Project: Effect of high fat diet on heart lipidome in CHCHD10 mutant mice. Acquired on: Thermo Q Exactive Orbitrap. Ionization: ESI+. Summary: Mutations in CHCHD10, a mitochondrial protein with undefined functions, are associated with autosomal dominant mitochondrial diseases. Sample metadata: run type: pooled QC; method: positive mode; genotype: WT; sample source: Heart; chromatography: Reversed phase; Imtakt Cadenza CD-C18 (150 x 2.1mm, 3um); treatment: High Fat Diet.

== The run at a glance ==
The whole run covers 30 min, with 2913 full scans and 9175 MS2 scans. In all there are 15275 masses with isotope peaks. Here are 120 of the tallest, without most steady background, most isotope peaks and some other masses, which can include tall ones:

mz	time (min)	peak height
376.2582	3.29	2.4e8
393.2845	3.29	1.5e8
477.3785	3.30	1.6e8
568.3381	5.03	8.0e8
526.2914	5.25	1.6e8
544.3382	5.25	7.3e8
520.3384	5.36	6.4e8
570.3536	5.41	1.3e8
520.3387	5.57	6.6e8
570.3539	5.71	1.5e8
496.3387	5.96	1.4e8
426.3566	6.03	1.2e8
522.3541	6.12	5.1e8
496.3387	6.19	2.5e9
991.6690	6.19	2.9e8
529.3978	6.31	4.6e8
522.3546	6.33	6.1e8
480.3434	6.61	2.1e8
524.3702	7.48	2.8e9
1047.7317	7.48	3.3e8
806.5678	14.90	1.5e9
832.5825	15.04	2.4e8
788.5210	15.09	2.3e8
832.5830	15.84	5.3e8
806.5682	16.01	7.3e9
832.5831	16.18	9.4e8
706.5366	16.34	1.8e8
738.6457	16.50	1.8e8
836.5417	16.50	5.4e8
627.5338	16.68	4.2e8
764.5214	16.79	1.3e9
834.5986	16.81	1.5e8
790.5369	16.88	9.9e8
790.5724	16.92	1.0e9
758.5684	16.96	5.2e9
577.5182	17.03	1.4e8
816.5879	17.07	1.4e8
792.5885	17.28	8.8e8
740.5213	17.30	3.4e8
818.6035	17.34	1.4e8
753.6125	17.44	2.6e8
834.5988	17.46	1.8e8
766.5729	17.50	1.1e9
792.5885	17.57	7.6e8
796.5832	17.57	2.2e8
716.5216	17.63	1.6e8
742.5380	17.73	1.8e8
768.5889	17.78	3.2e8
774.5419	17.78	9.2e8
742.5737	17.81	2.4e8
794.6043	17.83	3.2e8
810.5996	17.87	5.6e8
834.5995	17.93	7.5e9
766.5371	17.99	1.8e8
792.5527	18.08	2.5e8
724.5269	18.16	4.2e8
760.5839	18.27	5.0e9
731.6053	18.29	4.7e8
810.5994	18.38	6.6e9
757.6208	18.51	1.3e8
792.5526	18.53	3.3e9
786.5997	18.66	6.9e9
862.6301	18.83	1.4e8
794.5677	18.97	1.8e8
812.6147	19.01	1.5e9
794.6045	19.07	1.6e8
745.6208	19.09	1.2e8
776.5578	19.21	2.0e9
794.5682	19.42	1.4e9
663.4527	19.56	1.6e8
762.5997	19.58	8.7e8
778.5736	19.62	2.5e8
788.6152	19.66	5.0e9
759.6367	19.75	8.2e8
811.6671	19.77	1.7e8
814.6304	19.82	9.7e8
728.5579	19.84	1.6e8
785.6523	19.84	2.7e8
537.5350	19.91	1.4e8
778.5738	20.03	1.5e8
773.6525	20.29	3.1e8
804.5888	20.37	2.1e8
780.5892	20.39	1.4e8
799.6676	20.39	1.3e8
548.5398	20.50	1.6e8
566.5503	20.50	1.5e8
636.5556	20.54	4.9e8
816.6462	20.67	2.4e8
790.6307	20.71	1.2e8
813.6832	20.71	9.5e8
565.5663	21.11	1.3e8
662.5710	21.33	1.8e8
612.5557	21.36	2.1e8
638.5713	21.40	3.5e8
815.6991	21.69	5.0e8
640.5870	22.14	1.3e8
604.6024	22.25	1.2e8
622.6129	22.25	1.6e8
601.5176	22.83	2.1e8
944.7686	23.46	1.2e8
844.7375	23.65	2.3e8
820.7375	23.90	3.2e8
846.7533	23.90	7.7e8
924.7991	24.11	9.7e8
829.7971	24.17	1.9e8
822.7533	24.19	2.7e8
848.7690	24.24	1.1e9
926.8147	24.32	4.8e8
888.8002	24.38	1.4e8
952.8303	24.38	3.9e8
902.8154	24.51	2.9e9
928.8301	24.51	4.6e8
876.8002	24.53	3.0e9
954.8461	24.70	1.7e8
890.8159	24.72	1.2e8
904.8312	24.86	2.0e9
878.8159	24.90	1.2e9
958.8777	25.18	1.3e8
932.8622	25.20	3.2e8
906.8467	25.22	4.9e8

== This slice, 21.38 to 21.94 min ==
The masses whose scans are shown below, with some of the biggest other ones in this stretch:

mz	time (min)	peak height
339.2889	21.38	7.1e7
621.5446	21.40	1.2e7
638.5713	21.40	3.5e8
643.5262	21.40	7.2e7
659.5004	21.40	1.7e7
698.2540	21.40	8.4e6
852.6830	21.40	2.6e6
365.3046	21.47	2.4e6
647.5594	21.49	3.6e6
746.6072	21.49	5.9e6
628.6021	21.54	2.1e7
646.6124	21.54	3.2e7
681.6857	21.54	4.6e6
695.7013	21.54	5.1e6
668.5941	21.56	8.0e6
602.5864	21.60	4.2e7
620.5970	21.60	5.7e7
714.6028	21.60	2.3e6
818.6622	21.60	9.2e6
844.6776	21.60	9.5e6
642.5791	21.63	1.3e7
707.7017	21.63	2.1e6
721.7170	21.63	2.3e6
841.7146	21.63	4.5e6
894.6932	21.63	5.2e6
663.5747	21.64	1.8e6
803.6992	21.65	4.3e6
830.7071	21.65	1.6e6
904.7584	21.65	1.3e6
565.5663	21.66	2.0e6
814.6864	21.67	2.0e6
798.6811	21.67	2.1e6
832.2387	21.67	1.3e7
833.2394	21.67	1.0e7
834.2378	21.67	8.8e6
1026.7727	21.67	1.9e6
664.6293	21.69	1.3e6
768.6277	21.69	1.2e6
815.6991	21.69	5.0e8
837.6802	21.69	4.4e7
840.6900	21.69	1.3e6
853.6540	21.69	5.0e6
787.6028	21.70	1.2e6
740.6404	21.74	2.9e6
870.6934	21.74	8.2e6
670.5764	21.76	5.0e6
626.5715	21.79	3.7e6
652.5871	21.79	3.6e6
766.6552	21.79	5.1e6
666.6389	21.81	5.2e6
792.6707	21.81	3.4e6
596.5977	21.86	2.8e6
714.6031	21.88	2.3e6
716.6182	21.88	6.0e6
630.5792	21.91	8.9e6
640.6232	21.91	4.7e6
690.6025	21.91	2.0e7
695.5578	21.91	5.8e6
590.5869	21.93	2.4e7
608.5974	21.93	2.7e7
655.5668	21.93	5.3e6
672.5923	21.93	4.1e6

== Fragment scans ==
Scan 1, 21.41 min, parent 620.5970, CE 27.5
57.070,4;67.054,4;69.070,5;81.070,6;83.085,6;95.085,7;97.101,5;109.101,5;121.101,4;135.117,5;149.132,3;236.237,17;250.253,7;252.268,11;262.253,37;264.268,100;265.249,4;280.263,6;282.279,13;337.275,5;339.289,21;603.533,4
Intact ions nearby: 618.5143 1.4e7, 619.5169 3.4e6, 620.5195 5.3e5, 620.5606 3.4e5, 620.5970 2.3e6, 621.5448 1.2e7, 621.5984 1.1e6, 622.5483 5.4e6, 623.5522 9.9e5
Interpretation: Fragments are those of a ceramide. Mass fits Cer 40:2;O2, C40H77NO3, as [M+H]+.
Fragment ions:
- 339.289 C21H39O3+
- 337.275 C21H37O3+
- 282.279 C18H36NO+
- 280.263 C18H34NO+
- 264.268 C18H34N+
- 262.253 C18H32N+
- 252.268 C17H34N+
- 250.253 C17H32N+
- 236.237 C16H30N+
- 135.117 C10H15+
- 121.101 C9H13+
- 109.101 C8H13+
- 97.101 C7H13+
- 95.085 C7H11+
- 83.085 C6H11+
- 81.070 C6H9+
- 69.070 C5H9+

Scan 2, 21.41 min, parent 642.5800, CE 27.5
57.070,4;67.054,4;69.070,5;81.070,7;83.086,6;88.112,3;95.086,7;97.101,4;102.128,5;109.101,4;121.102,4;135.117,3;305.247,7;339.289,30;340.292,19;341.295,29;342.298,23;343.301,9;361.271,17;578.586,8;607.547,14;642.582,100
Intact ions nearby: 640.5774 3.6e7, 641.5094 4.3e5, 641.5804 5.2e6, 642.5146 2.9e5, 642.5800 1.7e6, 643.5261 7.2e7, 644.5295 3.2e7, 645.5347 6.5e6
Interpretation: Comes out with scan 1, and together they fit one molecule, C40H77NO3, as [M+H]+ there and [M+Na]+ here. [M+Na]+ of Cer 40:2;O2, C40H77NO3. This ion alone may not settle the call. (p = 0.91).
Fragment ions:
- 642.582 precursor
- 578.586 C38H76NO2+
- 361.271 C21H38NaO3+
- 339.289 C21H39O3+
- 305.247 C20H33O2+
- 135.117 C10H15+
- 121.102 C9H13+
- 109.101 C8H13+
- 102.128 C6H16N+
- 97.101 C7H13+
- 95.086 C7H11+
- 88.112 C5H14N+
- 83.086 C6H11+
- 81.070 C6H9+
- 69.070 C5H9+
- 67.054 C5H7+
- 57.070 C4H9+

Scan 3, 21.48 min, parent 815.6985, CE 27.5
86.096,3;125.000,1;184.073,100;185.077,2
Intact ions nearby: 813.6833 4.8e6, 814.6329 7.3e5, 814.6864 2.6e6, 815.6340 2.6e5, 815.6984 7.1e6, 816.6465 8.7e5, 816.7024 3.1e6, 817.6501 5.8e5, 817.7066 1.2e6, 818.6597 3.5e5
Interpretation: Likely formula C47H95N2O6P ([M+H]+, ion C47H96N2O6P+). (p = 0.95) Likely class: Sphingolipids.

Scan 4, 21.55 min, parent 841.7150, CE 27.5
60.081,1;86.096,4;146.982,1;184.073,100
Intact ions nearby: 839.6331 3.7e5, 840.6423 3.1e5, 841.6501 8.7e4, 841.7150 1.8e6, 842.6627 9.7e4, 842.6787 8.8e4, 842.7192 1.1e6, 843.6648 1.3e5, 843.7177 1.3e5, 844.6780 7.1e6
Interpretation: [M+H]+ of SM 44:2;O2, C49H97N2O6P. (p = 0.96)

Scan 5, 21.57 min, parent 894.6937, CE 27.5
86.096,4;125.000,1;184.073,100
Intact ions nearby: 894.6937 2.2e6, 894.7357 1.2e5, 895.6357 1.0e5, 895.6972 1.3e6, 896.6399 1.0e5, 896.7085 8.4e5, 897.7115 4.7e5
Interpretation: Likely formula C52H96NO8P ([M+H]+, ion C52H97NO8P+). (p = 0.98)

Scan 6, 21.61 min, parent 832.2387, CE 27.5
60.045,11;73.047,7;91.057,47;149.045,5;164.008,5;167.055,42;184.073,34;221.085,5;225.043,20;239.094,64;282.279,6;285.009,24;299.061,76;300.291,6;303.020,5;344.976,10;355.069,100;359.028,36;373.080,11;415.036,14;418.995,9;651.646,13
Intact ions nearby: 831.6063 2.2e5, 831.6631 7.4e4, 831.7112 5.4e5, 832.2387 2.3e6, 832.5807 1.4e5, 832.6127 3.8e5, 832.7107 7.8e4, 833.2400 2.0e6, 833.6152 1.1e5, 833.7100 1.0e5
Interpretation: Likely siloxane background ion. (p = 0.95)

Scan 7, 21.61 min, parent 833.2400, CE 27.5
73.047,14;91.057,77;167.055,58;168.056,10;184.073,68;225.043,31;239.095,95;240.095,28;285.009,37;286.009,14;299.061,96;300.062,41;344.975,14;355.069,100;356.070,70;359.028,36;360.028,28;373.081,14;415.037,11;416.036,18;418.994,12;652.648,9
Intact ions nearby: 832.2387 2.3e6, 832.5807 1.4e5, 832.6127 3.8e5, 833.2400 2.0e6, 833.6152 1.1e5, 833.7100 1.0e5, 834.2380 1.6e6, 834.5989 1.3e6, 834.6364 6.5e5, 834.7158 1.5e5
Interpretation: Likely siloxane background ion. (p = 0.95)

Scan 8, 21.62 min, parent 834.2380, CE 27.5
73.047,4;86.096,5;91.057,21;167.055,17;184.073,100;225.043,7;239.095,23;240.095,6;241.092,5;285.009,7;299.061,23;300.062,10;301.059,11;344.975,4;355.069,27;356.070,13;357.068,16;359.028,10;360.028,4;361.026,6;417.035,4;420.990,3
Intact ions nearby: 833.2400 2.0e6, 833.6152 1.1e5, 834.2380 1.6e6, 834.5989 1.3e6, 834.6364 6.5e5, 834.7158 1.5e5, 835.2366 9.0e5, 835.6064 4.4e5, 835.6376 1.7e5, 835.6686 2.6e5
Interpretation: Likely siloxane background ion. (p = 0.95) The spectrum may be mixed.

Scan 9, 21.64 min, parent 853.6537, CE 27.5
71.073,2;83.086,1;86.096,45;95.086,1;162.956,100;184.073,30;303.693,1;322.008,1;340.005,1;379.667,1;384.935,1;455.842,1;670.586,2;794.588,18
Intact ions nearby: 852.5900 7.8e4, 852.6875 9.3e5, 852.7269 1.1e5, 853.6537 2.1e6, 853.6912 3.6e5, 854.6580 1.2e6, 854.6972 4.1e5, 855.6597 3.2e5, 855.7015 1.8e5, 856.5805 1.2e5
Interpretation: Comes out with scan 3, and together they fit one molecule, C47H95N2O6P, as [M+H]+ there and [M+K]+ here. Probably SM 42:1;O2, C47H95N2O6P, as [M+K]+. This ion alone may not settle the call. (p = 0.86).
Fragment ions:
- 162.956 C2H5KO4P+
- 86.096 C5H12N+

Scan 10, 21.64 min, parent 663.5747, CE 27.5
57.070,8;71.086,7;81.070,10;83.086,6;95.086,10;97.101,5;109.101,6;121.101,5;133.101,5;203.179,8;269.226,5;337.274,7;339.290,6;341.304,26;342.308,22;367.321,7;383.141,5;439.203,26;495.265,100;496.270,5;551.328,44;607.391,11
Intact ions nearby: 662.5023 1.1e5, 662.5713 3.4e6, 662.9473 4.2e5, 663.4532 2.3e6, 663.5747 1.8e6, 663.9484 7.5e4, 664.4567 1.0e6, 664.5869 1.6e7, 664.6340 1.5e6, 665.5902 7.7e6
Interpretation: Ion formula C41H76NO5+; adduct and structure open. The selected precursor is its M+1 isotope peak. The spectrum may be mixed.

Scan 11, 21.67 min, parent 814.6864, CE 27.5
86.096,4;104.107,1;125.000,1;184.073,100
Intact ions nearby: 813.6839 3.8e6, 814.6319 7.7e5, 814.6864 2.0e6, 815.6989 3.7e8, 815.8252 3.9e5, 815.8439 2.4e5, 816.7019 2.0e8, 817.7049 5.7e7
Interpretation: [M+H]+ of SM 42:2;O2, C47H93N2O6P. The selected precursor is its M+1 isotope peak. (p = 0.93)

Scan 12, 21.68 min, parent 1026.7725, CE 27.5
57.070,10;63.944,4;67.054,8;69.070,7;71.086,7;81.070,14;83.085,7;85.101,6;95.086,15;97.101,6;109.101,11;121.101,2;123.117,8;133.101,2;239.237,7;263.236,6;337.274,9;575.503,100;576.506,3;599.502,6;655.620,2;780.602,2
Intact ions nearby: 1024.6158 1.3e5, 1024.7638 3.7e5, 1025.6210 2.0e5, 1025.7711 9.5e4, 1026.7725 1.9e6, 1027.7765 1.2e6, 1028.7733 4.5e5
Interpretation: Small ions: 123.117 C9H15+, 109.101 C8H13+, 97.101 C7H13+, 95.086 C7H11+, 85.101 C6H13+, 83.085 C6H11+, 81.070 C6H9+, 71.086 C5H11+, 69.070 C5H9+, 67.054 C5H7+, 57.070 C4H9+. No formula scored well. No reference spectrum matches.

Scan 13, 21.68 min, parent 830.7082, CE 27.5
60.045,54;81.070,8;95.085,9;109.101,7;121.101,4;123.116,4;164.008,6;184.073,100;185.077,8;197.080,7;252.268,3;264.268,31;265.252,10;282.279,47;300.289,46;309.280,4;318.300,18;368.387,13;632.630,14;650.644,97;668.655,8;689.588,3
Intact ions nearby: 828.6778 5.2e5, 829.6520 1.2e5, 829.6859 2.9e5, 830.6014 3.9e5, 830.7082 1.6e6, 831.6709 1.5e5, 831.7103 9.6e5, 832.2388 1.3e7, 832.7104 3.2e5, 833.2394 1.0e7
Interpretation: Losses from the precursor: C6H12O6 to 650.644. Small ions: 109.101 C8H13+, 95.085 C7H11+, 81.070 C6H9+, 60.045 C2H6NO+. No formula scored well. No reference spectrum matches.

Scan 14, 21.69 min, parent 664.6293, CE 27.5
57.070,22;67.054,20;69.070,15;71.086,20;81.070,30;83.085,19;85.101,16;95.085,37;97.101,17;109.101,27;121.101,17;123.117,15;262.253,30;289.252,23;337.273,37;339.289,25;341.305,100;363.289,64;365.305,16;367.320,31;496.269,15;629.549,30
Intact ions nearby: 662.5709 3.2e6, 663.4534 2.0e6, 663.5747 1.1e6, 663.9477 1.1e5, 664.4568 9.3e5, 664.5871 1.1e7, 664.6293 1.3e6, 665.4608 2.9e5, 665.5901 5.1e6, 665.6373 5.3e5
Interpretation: Small ions: 123.117 C9H15+, 121.101 C9H13+, 109.101 C8H13+, 97.101 C7H13+, 95.085 C7H11+, 85.101 C6H13+, 83.085 C6H11+, 81.070 C6H9+, 71.086 C5H11+, 69.070 C5H9+, 67.054 C5H7+, 57.070 C4H9+. No formula scored well. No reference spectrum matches. The spectrum may be mixed.

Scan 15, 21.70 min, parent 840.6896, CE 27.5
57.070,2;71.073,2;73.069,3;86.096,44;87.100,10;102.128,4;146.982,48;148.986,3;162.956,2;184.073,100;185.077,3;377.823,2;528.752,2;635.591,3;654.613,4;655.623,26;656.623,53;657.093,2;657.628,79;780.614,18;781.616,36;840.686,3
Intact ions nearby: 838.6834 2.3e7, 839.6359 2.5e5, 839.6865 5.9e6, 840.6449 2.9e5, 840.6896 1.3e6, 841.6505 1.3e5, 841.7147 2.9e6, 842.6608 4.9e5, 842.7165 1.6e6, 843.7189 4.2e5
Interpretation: Best ion formula, uncertain: C46H96N3NaO6P+. This ion alone may not settle the call. (p = 0.87).
Fragment ions:
- 840.686 precursor
- 781.616 C43H87N2NaO6P+
- 146.982 C2H5NaO4P+
- 86.096 C5H12N+

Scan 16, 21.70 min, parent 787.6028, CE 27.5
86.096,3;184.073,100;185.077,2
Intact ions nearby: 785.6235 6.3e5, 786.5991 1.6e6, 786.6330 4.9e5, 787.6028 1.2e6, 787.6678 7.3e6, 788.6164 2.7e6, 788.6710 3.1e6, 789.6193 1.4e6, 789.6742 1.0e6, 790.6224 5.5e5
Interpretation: Ion formula C44H85NO8P+; adduct and structure open. (p = 0.98) Likely class: Glycerophospholipids. The selected precursor is its M+1 isotope peak. The spectrum may be mixed.

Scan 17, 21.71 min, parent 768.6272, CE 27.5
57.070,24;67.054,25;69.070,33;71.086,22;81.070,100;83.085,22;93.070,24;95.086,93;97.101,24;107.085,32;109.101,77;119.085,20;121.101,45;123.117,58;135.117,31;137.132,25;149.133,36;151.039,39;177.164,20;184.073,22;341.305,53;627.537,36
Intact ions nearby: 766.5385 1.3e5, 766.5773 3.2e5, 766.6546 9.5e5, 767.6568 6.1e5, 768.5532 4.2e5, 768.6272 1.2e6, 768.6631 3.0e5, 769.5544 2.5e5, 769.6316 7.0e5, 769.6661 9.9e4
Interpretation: Small ions: 149.133 C11H17+, 137.132 C10H17+, 135.117 C10H15+, 123.117 C9H15+, 121.101 C9H13+, 119.085 C9H11+, 109.101 C8H13+, 107.085 C8H11+, 97.101 C7H13+, 95.086 C7H11+, 93.070 C7H9+, 83.085 C6H11+, 81.070 C6H9+, 71.086 C5H11+, 69.070 C5H9+, 67.054 C5H7+, 57.070 C4H9+. No formula scored well. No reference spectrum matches.

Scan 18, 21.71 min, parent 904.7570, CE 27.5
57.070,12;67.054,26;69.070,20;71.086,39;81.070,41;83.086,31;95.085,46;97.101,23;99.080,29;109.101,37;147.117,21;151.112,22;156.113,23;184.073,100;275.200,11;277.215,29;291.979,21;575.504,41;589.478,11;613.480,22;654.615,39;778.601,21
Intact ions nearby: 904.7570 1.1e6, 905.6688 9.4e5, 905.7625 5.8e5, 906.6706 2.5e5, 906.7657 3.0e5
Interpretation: Small ions: 156.113 C7H14N3O+, 151.112 C10H15O+, 147.117 C11H15+, 109.101 C8H13+, 99.080 C6H11O+, 97.101 C7H13+, 95.085 C7H11+, 83.086 C6H11+, 81.070 C6H9+, 71.086 C5H11+, 69.070 C5H9+, 67.054 C5H7+, 57.070 C4H9+. No formula scored well. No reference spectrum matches.

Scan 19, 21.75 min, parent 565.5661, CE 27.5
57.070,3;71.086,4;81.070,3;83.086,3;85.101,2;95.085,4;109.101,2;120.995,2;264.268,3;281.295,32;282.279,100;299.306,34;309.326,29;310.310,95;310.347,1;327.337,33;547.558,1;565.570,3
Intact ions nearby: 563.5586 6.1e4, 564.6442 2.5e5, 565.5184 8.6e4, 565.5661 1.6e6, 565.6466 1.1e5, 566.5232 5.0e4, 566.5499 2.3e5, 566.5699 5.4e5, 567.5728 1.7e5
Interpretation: [M+H]+ of C36H72N2O2; probably N-[2-(hexadecanoylamino)ethyl]octadecanamide, CCCCCCCCCCCCCCCCCC(=O)NCCNC(=O)CCCCCCCCCCCCCCC or a near isomer. (p = 0.73). Likely class: Fatty Acyls.
Fragment ions:
- 565.570 precursor
- 327.337 C20H43N2O+
- 310.310 C20H40NO+
- 309.326 C20H41N2+
- 299.306 C18H39N2O+
- 282.279 C18H36NO+
- 281.295 C18H37N2+

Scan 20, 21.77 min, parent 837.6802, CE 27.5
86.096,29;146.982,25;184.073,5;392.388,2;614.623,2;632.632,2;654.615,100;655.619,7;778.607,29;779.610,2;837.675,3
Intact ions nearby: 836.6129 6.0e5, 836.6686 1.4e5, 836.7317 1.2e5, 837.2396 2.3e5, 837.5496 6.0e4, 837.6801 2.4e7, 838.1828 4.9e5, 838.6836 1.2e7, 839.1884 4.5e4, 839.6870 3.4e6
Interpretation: Elutes with scan 9, and together they fit one molecule, C47H95N2O6P, as [M+K]+ there and [M+Na]+ here. Probably SM 42:1;O2, C47H95N2O6P, as [M+Na]+. (p = 0.84).
Fragment ions:
- 837.675 precursor
- 778.607 C44H86NNaO6P+
- 654.615 C42H81NNaO2+
- 146.982 C2H5NaO4P+
- 86.096 C5H12N+

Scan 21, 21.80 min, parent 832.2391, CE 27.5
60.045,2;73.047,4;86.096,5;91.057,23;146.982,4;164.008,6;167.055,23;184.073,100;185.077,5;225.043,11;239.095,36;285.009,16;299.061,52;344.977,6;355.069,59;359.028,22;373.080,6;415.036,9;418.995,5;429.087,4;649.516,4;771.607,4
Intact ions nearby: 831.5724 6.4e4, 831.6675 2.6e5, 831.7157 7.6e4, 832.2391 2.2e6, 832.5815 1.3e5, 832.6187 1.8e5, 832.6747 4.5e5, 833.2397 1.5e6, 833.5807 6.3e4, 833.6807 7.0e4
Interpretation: Likely siloxane background ion. (p = 0.95)

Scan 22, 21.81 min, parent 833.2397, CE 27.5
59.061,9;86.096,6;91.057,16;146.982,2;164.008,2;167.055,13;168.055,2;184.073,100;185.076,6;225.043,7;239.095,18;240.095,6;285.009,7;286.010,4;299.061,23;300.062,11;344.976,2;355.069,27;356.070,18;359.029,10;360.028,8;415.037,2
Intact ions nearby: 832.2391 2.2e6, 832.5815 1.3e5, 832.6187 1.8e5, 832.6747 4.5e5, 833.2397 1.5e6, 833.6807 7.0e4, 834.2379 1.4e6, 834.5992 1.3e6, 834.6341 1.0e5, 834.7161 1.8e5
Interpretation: Small ions: 86.096 C5H12N+, 59.061 C2H7N2+. No formula scored well. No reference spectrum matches.

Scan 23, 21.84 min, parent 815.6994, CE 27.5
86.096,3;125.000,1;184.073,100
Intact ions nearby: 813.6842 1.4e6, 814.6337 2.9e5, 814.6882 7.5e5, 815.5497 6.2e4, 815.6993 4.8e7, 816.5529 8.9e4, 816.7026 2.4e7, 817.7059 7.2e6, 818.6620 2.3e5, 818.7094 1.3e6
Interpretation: This mass peaks at the same time as that of scan 9, and the two masses fit one molecule, C47H95N2O6P, as [M+K]+ there and [M+H]+ here. So this ion is probably C47H96N2O6P+.

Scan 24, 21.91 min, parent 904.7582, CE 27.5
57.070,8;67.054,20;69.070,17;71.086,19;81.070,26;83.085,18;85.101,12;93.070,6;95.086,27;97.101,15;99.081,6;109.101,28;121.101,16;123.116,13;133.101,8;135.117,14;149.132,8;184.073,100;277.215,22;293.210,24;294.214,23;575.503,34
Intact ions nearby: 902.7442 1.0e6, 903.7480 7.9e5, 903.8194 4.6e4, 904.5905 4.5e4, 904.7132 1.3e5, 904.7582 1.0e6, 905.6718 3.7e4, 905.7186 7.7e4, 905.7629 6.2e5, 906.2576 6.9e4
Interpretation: Small ions: 149.132 C11H17+, 135.117 C10H15+, 133.101 C10H13+, 123.116 C9H15+, 121.101 C9H13+, 109.101 C8H13+, 99.081 C6H11O+, 97.101 C7H13+, 95.086 C7H11+, 93.070 C7H9+, 85.101 C6H13+, 83.085 C6H11+, 81.070 C6H9+, 71.086 C5H11+, 69.070 C5H9+, 67.054 C5H7+, 57.070 C4H9+. No formula scored well. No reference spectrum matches.

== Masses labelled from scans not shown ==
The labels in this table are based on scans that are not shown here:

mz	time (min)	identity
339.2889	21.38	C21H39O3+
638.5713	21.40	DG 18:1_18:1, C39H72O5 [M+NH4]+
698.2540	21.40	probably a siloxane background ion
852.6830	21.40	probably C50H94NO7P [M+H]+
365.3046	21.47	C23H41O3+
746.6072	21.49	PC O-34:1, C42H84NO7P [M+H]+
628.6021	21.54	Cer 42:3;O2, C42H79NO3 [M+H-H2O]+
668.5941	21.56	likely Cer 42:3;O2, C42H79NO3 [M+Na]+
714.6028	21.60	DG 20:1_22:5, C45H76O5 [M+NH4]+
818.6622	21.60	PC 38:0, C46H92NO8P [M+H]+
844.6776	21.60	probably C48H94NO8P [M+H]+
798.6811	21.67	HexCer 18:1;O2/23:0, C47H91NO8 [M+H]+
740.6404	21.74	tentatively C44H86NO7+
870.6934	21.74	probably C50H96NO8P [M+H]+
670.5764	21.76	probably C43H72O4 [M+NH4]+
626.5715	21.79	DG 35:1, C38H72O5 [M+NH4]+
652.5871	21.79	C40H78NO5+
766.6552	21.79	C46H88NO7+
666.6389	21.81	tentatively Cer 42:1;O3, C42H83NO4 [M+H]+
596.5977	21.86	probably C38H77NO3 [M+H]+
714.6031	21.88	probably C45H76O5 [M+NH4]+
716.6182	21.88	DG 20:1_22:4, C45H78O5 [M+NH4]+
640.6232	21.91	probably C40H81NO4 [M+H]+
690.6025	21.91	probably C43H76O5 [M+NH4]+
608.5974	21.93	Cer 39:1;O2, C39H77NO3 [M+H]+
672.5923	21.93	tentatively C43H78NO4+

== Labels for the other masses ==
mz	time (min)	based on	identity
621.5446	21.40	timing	probably [M+H]+ of the molecule that gives 638.5713 (DG 18:1_18:1)
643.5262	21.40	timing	probably [M+Na]+ of the molecule that gives 638.5713 (DG 18:1_18:1)
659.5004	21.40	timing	probably [M+K]+ of the molecule that gives 638.5713 (DG 18:1_18:1)
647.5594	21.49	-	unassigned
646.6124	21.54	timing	probably [M+H]+ of the molecule that gives 668.5941 (likely Cer 42:3;O2)
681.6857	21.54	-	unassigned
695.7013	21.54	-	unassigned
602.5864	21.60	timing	probably [M+H-H2O]+ of the molecule that gives 620.5970 (Cer 40:2;O2)
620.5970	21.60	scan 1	Cer 40:2;O2, C40H77NO3 [M+H]+
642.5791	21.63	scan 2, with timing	probably [M+Na]+ of the molecule that gives 620.5970 (Cer 40:2;O2)
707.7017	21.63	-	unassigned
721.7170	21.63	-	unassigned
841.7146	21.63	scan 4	SM 44:2;O2, C49H97N2O6P [M+H]+
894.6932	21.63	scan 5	probably C52H96NO8P [M+H]+
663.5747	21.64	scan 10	perhaps an isotope peak of C41H76NO5+
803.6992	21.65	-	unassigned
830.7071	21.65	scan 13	unassigned
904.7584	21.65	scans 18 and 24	unassigned
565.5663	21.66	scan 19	likely N-[2-(hexadecanoylamino)ethyl]octadecanamide or an isomer, C36H72N2O2 [M+H]+, usually a lab contaminant
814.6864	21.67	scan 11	perhaps an isotope peak of C47H94N2O6P+
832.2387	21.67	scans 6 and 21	probably a siloxane background ion
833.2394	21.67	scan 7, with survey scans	probably an isotope peak of 832.2387
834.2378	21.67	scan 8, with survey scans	probably an isotope peak of 832.2387
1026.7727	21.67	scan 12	unassigned
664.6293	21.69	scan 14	unassigned
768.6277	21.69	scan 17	unassigned
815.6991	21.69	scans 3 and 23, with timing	probably [M+H]+ of the molecule that gives 837.6802 (likely SM 42:1;O2)
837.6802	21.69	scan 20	likely SM 42:1;O2, C47H95N2O6P [M+Na]+
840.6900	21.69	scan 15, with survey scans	probably an isotope peak of 837.6802, and not the ion that its scan alone suggests
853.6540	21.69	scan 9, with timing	probably [M+K]+ of the molecule that gives 837.6802 (likely SM 42:1;O2)
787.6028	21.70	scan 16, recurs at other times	perhaps an isotope peak of C44H85NO8P+ (perhaps background, or a peak's tail)
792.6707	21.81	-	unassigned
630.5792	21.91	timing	probably [M+Na]+ of the molecule that gives 608.5974 (Cer 39:1;O2)
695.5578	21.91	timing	probably [M+Na]+ of the molecule that gives 690.6025 (C43H76O5)
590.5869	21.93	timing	probably [M+H-H2O]+ of the molecule that gives 608.5974 (Cer 39:1;O2)
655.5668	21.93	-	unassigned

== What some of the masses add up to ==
- At 21.40 min, 4 masses probably come from one molecule, DG 18:1_18:1 (C39H72O5): 638.5713 [M+NH4]+, 621.5446 [M+H]+, 643.5262 [M+Na]+ and 659.5004 [M+K]+.
- At 21.56 min, 2 masses probably come from one molecule, likely Cer 42:3;O2 (C42H79NO3): 668.5941 [M+Na]+ and 646.6124 [M+H]+.
- At 21.60 min, 3 masses probably come from one molecule, Cer 40:2;O2 (C40H77NO3): 620.5970 [M+H]+, 642.5791 [M+Na]+ and 602.5864 [M+H-H2O]+.
- At 21.69 min, 3 masses probably come from one molecule, likely SM 42:1;O2 (C47H95N2O6P): 837.6802 [M+Na]+, 815.6991 [M+H]+ and 853.6540 [M+K]+.
- At 21.91 min, 2 masses probably come from one molecule, C43H76O5: 690.6025 [M+NH4]+ and 695.5578 [M+Na]+.
- At 21.93 min, 3 masses probably come from one molecule, Cer 39:1;O2 (C39H77NO3): 608.5974 [M+H]+, 630.5792 [M+Na]+ and 590.5869 [M+H-H2O]+.